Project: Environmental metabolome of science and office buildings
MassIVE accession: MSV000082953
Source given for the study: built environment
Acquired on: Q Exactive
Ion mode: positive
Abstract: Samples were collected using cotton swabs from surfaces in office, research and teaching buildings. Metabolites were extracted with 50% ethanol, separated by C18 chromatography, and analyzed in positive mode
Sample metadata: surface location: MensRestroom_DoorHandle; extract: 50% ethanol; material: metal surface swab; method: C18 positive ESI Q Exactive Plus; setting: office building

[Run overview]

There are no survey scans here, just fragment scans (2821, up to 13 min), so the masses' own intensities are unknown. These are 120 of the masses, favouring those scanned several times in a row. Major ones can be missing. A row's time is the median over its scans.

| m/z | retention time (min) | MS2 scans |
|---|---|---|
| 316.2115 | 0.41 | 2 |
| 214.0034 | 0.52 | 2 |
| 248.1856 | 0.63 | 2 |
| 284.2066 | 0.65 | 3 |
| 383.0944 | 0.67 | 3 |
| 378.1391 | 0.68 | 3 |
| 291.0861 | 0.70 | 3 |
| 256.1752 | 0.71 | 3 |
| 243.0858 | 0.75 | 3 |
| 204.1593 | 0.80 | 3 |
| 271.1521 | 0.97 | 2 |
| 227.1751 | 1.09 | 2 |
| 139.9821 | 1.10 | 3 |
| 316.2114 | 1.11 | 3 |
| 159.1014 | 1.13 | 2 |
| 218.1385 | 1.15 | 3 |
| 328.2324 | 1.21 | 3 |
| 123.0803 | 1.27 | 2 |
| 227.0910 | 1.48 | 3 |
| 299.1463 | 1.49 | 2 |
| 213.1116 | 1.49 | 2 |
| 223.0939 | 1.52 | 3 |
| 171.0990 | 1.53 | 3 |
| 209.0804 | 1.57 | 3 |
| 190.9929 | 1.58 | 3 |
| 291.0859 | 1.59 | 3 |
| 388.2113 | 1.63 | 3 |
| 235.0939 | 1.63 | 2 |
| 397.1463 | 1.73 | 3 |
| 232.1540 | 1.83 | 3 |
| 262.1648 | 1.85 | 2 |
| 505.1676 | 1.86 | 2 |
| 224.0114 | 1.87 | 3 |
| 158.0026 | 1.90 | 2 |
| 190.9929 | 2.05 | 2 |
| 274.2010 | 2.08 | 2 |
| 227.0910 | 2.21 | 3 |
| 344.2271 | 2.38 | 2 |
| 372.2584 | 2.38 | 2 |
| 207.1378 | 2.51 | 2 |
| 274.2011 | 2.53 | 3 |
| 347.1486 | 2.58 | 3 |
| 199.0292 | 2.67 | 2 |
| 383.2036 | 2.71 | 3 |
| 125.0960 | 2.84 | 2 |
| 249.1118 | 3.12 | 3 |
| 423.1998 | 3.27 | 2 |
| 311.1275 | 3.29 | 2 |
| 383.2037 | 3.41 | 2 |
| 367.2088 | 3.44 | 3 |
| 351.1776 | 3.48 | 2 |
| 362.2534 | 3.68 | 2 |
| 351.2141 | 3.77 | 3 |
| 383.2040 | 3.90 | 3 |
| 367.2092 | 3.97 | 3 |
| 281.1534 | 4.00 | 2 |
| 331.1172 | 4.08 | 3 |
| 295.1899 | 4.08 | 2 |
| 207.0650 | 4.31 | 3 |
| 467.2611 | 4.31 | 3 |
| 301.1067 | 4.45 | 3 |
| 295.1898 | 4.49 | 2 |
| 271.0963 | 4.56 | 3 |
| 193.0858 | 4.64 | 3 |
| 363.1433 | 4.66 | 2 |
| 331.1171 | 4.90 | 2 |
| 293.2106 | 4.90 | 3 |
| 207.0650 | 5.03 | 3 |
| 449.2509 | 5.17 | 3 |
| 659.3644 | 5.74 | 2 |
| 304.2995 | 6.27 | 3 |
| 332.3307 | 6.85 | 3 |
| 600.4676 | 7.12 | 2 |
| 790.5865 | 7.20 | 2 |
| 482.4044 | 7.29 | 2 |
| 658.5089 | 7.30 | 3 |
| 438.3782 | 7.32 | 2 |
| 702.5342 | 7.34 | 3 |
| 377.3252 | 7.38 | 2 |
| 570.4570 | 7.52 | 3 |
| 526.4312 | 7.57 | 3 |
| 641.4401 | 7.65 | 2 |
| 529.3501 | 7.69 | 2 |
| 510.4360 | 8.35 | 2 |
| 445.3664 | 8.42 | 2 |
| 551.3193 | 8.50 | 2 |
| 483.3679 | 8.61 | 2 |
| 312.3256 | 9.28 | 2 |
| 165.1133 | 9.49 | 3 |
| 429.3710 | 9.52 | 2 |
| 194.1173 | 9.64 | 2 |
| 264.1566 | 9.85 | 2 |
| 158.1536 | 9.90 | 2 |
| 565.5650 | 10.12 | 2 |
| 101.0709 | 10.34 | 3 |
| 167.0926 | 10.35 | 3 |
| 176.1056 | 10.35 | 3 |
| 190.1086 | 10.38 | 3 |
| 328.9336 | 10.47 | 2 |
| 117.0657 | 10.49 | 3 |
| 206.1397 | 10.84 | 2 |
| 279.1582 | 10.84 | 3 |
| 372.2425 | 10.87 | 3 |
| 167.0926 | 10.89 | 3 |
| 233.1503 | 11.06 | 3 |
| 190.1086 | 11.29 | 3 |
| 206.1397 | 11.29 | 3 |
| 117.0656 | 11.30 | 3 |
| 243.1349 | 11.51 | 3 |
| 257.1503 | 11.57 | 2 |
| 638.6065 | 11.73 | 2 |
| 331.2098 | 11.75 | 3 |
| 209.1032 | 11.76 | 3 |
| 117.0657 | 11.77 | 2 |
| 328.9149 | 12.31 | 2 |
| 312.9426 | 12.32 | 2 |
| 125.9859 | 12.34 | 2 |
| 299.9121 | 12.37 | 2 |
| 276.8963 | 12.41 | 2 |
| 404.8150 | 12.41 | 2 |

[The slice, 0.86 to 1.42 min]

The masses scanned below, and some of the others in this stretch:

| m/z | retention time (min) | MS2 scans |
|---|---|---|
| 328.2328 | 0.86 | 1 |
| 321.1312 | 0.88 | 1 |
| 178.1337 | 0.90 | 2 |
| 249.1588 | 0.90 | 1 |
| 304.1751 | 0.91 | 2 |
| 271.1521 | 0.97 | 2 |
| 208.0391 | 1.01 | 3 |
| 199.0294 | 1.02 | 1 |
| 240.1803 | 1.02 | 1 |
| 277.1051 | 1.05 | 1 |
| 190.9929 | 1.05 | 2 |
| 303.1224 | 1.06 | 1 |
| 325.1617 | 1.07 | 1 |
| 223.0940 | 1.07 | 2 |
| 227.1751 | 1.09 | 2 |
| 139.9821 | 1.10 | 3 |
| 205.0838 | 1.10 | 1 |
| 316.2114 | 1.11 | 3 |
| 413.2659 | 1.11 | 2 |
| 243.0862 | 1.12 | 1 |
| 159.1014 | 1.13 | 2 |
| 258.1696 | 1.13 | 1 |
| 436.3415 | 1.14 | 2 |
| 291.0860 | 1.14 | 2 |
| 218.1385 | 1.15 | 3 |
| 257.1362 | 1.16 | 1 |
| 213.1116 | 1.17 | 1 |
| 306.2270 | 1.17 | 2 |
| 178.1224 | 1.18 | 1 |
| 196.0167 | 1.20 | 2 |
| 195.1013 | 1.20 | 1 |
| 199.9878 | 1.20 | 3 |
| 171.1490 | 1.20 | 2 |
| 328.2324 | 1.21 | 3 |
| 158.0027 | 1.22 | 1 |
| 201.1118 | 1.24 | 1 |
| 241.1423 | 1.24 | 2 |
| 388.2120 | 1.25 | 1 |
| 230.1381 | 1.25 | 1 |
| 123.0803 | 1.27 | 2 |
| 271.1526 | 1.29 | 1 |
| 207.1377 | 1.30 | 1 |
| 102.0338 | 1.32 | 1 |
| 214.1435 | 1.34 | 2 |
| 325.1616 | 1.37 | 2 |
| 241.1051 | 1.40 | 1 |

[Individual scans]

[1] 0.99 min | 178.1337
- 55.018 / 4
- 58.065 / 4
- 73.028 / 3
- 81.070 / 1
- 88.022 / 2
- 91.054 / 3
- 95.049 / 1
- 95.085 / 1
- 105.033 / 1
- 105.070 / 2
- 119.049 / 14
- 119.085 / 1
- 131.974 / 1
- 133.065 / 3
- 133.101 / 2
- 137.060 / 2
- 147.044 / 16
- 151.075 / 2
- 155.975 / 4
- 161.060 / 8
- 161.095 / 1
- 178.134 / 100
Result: Tentative composition C10H16N3+. The call may need more than this one scan.

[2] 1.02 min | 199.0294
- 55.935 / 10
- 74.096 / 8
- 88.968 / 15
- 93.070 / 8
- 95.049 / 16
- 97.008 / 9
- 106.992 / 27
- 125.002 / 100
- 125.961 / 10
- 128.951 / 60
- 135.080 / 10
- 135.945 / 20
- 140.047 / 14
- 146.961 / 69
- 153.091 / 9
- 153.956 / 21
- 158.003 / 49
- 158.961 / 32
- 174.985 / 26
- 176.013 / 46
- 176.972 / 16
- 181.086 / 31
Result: No confident match or formula.

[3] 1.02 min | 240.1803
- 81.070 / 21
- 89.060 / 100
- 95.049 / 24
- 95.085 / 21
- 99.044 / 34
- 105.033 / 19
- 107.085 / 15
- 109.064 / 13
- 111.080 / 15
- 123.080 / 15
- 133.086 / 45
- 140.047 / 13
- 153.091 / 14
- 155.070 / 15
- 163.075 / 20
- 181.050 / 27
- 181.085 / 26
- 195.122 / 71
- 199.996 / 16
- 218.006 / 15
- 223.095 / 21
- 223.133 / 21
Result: Neutral losses: C2H7N to 195.122. Ion C10H26NO5+, likely [M+NH4]+ of C10H22O5; structure open. A better scan would help confirm this. Estimated probability 0.90.

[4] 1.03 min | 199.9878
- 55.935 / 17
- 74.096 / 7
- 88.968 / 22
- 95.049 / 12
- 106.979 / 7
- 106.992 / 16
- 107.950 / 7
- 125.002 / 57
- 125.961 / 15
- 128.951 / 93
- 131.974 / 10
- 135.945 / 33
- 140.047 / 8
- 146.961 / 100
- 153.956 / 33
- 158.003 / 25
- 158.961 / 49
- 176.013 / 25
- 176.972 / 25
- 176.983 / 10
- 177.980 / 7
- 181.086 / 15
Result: Probably not a sample metabolite as such: iron adduct ion, FeC5H8N2O3+. Estimated probability 0.95.

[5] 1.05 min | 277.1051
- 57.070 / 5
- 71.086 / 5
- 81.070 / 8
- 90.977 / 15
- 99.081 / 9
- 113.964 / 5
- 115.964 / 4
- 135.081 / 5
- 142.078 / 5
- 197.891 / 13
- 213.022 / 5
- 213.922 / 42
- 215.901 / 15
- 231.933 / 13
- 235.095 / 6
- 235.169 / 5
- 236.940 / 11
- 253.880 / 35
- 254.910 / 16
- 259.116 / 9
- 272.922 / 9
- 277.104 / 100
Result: Neutral losses: C2H2O to 235.095. Small ions: 135.081 C9H11O+, 99.081 C6H11O+, 81.070 C6H9+, 71.086 C5H11+, 57.070 C4H9+.

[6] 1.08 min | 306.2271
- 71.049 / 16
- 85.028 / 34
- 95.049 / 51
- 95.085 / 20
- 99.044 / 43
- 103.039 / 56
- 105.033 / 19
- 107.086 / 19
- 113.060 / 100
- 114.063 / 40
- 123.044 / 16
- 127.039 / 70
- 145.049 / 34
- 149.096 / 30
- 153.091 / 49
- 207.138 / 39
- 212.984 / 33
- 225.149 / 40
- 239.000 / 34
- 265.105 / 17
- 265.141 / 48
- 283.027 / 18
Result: Tentative composition C15H32NO5+. Estimated probability 0.59.

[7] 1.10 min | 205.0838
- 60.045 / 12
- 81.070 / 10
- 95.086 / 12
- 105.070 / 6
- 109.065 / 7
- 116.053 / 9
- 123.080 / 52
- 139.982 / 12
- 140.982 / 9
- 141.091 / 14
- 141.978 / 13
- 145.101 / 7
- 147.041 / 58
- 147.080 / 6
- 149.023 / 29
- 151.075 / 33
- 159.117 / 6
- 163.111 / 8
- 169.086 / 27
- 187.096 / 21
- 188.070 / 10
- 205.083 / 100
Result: Fragments: 169.086 C9H13O3+, 151.075 C9H11O2+, 147.041 C7H8NaO2+, 141.091 C8H13O2+, 123.080 C8H11O+, 95.086 C7H11+. Tentative composition C10H14NaO3+. Estimated probability 0.59.

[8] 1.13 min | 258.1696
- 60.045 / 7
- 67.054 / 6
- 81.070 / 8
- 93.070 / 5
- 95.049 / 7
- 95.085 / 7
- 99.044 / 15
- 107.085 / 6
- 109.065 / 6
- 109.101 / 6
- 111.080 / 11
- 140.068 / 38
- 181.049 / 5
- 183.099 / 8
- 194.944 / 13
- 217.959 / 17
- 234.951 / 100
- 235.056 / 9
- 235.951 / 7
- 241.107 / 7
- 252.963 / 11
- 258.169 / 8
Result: Fragments: 111.080 C7H11O+, 99.044 C5H7O2+, 81.070 C6H9+. Tentative composition C13H24NO4+. Some main peaks are unassigned, so the spectrum may be mixed.

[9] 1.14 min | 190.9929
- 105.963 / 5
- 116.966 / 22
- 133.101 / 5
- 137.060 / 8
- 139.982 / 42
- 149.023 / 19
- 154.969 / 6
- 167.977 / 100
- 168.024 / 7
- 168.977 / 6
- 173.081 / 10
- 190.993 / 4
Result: Likely inorganic or metal-containing ion. Estimated probability 0.80.

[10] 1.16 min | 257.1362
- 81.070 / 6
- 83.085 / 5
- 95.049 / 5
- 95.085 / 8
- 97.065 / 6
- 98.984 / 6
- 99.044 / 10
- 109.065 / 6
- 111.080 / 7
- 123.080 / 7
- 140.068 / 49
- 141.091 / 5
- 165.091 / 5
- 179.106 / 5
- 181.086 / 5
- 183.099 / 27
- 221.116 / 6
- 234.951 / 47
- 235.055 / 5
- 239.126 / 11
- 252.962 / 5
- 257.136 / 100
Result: Neutral losses: H2O to 239.126. Small ions: 111.080 C7H11O+, 109.065 C7H9O+, 99.044 C5H7O2+, 95.085 C7H11+, 81.070 C6H9+.

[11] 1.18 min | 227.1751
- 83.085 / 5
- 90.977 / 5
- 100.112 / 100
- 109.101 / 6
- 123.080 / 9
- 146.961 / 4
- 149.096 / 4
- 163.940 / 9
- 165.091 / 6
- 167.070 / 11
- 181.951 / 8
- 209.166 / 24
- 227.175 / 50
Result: Fragment formulas: 149.096 C10H13O+, 123.080 C8H11O+, 109.101 C8H13+, 100.112 C6H14N+, 83.085 C6H11+. Tentative composition C12H23N2O2+. Estimated probability 0.88.

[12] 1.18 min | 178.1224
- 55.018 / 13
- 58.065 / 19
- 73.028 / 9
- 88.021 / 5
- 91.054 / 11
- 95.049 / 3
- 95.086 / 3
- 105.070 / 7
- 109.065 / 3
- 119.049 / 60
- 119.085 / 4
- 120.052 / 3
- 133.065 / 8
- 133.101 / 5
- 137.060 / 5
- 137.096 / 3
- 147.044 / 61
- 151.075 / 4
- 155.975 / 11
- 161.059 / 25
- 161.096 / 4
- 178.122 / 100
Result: Neutral losses: C2H7N to 133.065, C3H9N to 119.049. The ion is C11H16NO+. Estimated probability 0.94.
Structure candidates for C11H16NO [M]+, most likely first:
trimethyl(phenacyl)azanium, C[N+](C)(C)CC(=O)c1ccccc1, p=0.33
not listed, p=0.67

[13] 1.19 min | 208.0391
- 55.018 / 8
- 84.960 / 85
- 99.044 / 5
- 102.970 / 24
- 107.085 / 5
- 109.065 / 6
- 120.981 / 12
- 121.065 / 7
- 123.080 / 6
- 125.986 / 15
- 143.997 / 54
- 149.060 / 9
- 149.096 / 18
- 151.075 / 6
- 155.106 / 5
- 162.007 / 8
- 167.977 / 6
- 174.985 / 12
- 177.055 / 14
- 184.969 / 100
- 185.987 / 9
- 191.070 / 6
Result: Small ions: 55.018 C3H3O+.

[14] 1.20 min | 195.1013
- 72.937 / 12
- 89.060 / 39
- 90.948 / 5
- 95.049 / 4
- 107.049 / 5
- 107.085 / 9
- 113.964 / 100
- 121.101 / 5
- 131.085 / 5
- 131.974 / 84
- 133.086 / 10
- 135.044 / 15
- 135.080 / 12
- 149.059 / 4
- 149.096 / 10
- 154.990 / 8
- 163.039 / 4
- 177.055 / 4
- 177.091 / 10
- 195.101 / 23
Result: Neutral losses: CH2O2 to 149.096, C2H4O2 to 135.080. Fragments: 177.091 C11H13O2+, 149.096 C10H13O+, 135.080 C9H11O+, 135.044 C8H7O2+, 107.085 C8H11+, 107.049 C7H7O+. Ion C11H15O3+, likely [M+H]+ of C11H14O3; structure open. Some main peaks are unassigned, so the spectrum may be mixed.

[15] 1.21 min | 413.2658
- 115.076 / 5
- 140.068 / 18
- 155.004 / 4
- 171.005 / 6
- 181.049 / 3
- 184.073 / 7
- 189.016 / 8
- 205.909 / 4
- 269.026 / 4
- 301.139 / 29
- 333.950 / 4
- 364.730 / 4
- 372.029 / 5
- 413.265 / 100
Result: Assigned ions: 189.016 C8H6NaO4+, 115.076 C6H11O2+. The ion is C24H38NaO4+.

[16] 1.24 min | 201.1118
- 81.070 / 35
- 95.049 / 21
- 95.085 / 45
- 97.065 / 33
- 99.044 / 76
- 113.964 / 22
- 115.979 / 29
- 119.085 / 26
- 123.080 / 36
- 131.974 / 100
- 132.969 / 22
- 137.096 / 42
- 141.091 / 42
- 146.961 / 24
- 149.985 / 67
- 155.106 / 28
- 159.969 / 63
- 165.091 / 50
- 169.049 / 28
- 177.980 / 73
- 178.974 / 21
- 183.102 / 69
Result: Neutral losses: H2O to 183.102, 2 H2O to 165.091, C2H4O2 to 141.091, CH2O2 + H2O to 137.096. Fragments: 183.102 C10H15O3+, 99.044 C5H7O2+. Tentative composition C10H17O4+. Estimated probability 0.81.

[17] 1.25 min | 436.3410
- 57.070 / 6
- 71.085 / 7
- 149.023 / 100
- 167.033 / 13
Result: Assigned ions: 167.033 C8H7O4+, 149.023 C8H5O3+. Ion C26H46NO4+, likely [M+NH4]+ of C26H42O4; structure open. Estimated probability 0.91. Class: Benzene and substituted derivatives.
Structure candidates for C26H42O4 [M+NH4]+, most likely first:
Dinonyl phthalate, CCCCCCCCCOC(=O)c1ccccc1C(=O)OCCCCCCCCC, p=0.11
Octyl decyl phthalate, CCCCCCCCCCOC(=O)c1ccccc1C(=O)OCCCCCCCC, p=0.05
1-O-heptyl 2-O-undecyl benzene-1,2-dicarboxylate, CCCCCCCCCCCOC(=O)c1ccccc1C(=O)OCCCCCCC, p=0.04
bis(2-ethylheptyl) benzene-1,2-dicarboxylate, CCCCCC(CC)COC(=O)c1ccccc1C(=O)OCC(CC)CCCCC, p=0.03
not listed, p=0.77

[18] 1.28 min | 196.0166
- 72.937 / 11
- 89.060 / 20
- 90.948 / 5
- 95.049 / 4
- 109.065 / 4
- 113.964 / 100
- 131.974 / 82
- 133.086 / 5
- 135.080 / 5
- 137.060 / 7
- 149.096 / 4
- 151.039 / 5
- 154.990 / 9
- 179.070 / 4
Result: Probably not a sample metabolite as such: iron adduct ion, FeC6H10N3O+. Estimated probability 0.73.

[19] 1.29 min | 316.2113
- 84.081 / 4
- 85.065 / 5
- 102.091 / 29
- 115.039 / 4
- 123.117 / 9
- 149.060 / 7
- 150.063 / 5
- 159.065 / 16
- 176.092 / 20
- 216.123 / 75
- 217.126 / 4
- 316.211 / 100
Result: Assigned product ions: 216.123 C10H18NO4+, 176.092 C7H14NO4+, 159.065 C7H11O4+, 149.060 C9H9O2+, 123.117 C9H15+, 102.091 C5H12NO+. [M+H]+ of C16H29NO5; best candidate, uncertain: COC(=O)CCC(=O)OCCN1C(C)(C)CC(O)CC1(C)C. Estimated probability 0.64.
Structure candidates for C16H29NO5 [M+H]+, most likely first:
COC(=O)CCC(=O)OCCN1C(C)(C)CC(O)CC1(C)C, p=0.64
C=C(CC(=O)OC)OOCCN1C(C)(C)CC(O)CC1(C)C, p=0.06
COC(=O)CCC(=O)OCCN1C(C)(C)CCC(O)C1(C)C, p=0.03
not listed, p=0.27

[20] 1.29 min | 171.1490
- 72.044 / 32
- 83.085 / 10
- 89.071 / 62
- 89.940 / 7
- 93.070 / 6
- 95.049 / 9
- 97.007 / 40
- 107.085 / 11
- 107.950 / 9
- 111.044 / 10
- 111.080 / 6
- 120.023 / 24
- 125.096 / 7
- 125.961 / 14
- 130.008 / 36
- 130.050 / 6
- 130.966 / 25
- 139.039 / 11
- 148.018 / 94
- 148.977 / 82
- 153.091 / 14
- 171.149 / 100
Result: The ion is C9H19N2O+. A better scan would help confirm this. Some main peaks are unassigned, so the spectrum may be mixed.

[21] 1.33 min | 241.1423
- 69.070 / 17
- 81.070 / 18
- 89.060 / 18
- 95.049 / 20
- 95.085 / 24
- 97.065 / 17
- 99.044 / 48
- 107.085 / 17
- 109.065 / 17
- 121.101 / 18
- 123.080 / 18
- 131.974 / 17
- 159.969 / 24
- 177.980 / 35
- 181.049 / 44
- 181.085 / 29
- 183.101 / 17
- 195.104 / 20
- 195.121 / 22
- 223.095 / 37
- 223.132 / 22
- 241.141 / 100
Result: Neutral losses: H2O to 223.132, C6H10O4 to 95.085. Small ions: 121.101 C9H13+, 99.044 C5H7O2+, 95.085 C7H11+, 95.049 C6H7O+, 89.060 C4H9O2+. Commonly read as 89.060 (polyethylene glycol unit), though other structures fit.

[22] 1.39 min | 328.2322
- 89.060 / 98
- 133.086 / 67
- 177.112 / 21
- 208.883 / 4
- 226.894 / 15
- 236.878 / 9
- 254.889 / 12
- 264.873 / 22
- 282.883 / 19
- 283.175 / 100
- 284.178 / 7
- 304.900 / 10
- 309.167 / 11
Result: Neutral losses: C2H7N to 283.175. Fragments: 283.175 C12H27O7+, 177.112 C8H17O4+, 133.086 C6H13O3+, 89.060 C4H9O2+. Tentative composition C14H34NO7+. Estimated probability 0.71. Class: Organooxygen compounds.
Structure candidates for C14H30O7 [M+NH4]+, most likely first:
CCOCCOCCOCCOCCOCCOCCO, p=0.28
CCC(O)COCCOCCOCCOCCOCCO, p=0.07
not listed, p=0.65

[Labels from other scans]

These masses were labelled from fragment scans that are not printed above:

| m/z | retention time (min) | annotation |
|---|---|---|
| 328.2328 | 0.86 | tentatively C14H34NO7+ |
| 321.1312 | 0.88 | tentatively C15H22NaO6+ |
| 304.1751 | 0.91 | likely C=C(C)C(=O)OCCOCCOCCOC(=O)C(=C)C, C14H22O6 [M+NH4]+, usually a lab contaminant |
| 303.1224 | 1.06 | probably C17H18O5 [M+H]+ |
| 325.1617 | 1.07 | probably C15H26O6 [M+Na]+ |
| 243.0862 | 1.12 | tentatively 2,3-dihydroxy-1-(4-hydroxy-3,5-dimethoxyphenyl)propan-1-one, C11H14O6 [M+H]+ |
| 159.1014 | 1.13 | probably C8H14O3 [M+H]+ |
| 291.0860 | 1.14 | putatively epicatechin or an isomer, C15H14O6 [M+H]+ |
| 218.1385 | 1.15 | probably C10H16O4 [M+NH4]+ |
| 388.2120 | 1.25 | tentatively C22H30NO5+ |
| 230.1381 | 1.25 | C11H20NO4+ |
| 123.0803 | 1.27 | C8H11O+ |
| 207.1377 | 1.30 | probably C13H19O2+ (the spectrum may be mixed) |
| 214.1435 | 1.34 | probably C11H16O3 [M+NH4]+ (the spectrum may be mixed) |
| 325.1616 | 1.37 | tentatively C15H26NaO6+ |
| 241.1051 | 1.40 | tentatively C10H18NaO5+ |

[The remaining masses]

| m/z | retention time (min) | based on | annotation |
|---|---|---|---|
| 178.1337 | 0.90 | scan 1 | tentatively C10H16N3+ |
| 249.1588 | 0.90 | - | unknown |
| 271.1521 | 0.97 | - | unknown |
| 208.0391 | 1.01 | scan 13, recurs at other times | unknown (perhaps background, or a peak's tail) |
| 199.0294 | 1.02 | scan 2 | unknown |
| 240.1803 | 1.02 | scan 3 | probably C10H22O5 [M+NH4]+ |
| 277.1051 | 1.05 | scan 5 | unknown |
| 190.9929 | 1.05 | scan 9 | probably an inorganic or metal-containing ion |
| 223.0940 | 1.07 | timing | probably [M+Na]+ of the molecule that gives 218.1385 (C10H16O4) |
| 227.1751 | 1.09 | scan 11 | tentatively C12H23N2O2+ |
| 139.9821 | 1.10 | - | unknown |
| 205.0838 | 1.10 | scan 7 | tentatively C10H14NaO3+ |
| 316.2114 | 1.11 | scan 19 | tentatively COC(=O)CCC(=O)OCCN1C(C)(C)CC(O)CC1(C)C, C16H29NO5 [M+H]+, usually a lab contaminant |
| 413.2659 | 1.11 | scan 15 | probably C24H38NaO4+ |
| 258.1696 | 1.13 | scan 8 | tentatively C13H24NO4+ (the spectrum may be mixed) |
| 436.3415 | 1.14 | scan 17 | probably C26H42O4 [M+NH4]+ |
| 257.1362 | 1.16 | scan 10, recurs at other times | unknown (perhaps background, or a peak's tail) |
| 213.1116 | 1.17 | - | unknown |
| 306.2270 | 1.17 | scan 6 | tentatively C15H32NO5+ |
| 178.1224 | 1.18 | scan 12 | C11H16NO+ |
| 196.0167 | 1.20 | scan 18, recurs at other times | probably an iron adduct ion (perhaps background, or a peak's tail) |
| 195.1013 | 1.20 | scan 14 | probably C11H14O3 [M+H]+ (the spectrum may be mixed) |
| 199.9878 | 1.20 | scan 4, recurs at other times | probably an iron adduct ion (perhaps background, or a peak's tail) |
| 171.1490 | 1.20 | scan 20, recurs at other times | probably C9H19N2O+ (the spectrum may be mixed) (perhaps background, or a peak's tail) |
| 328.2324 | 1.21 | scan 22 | tentatively C14H34NO7+ |
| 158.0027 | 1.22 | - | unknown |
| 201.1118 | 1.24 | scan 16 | tentatively C10H17O4+ |
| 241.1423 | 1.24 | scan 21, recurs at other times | unknown (perhaps background, or a peak's tail) |
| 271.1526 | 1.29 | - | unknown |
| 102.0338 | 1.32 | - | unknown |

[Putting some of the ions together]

- At 1.15 min, 2 masses probably come from one molecule, C10H16O4: 218.1385 [M+NH4]+ and 223.0940 [M+Na]+.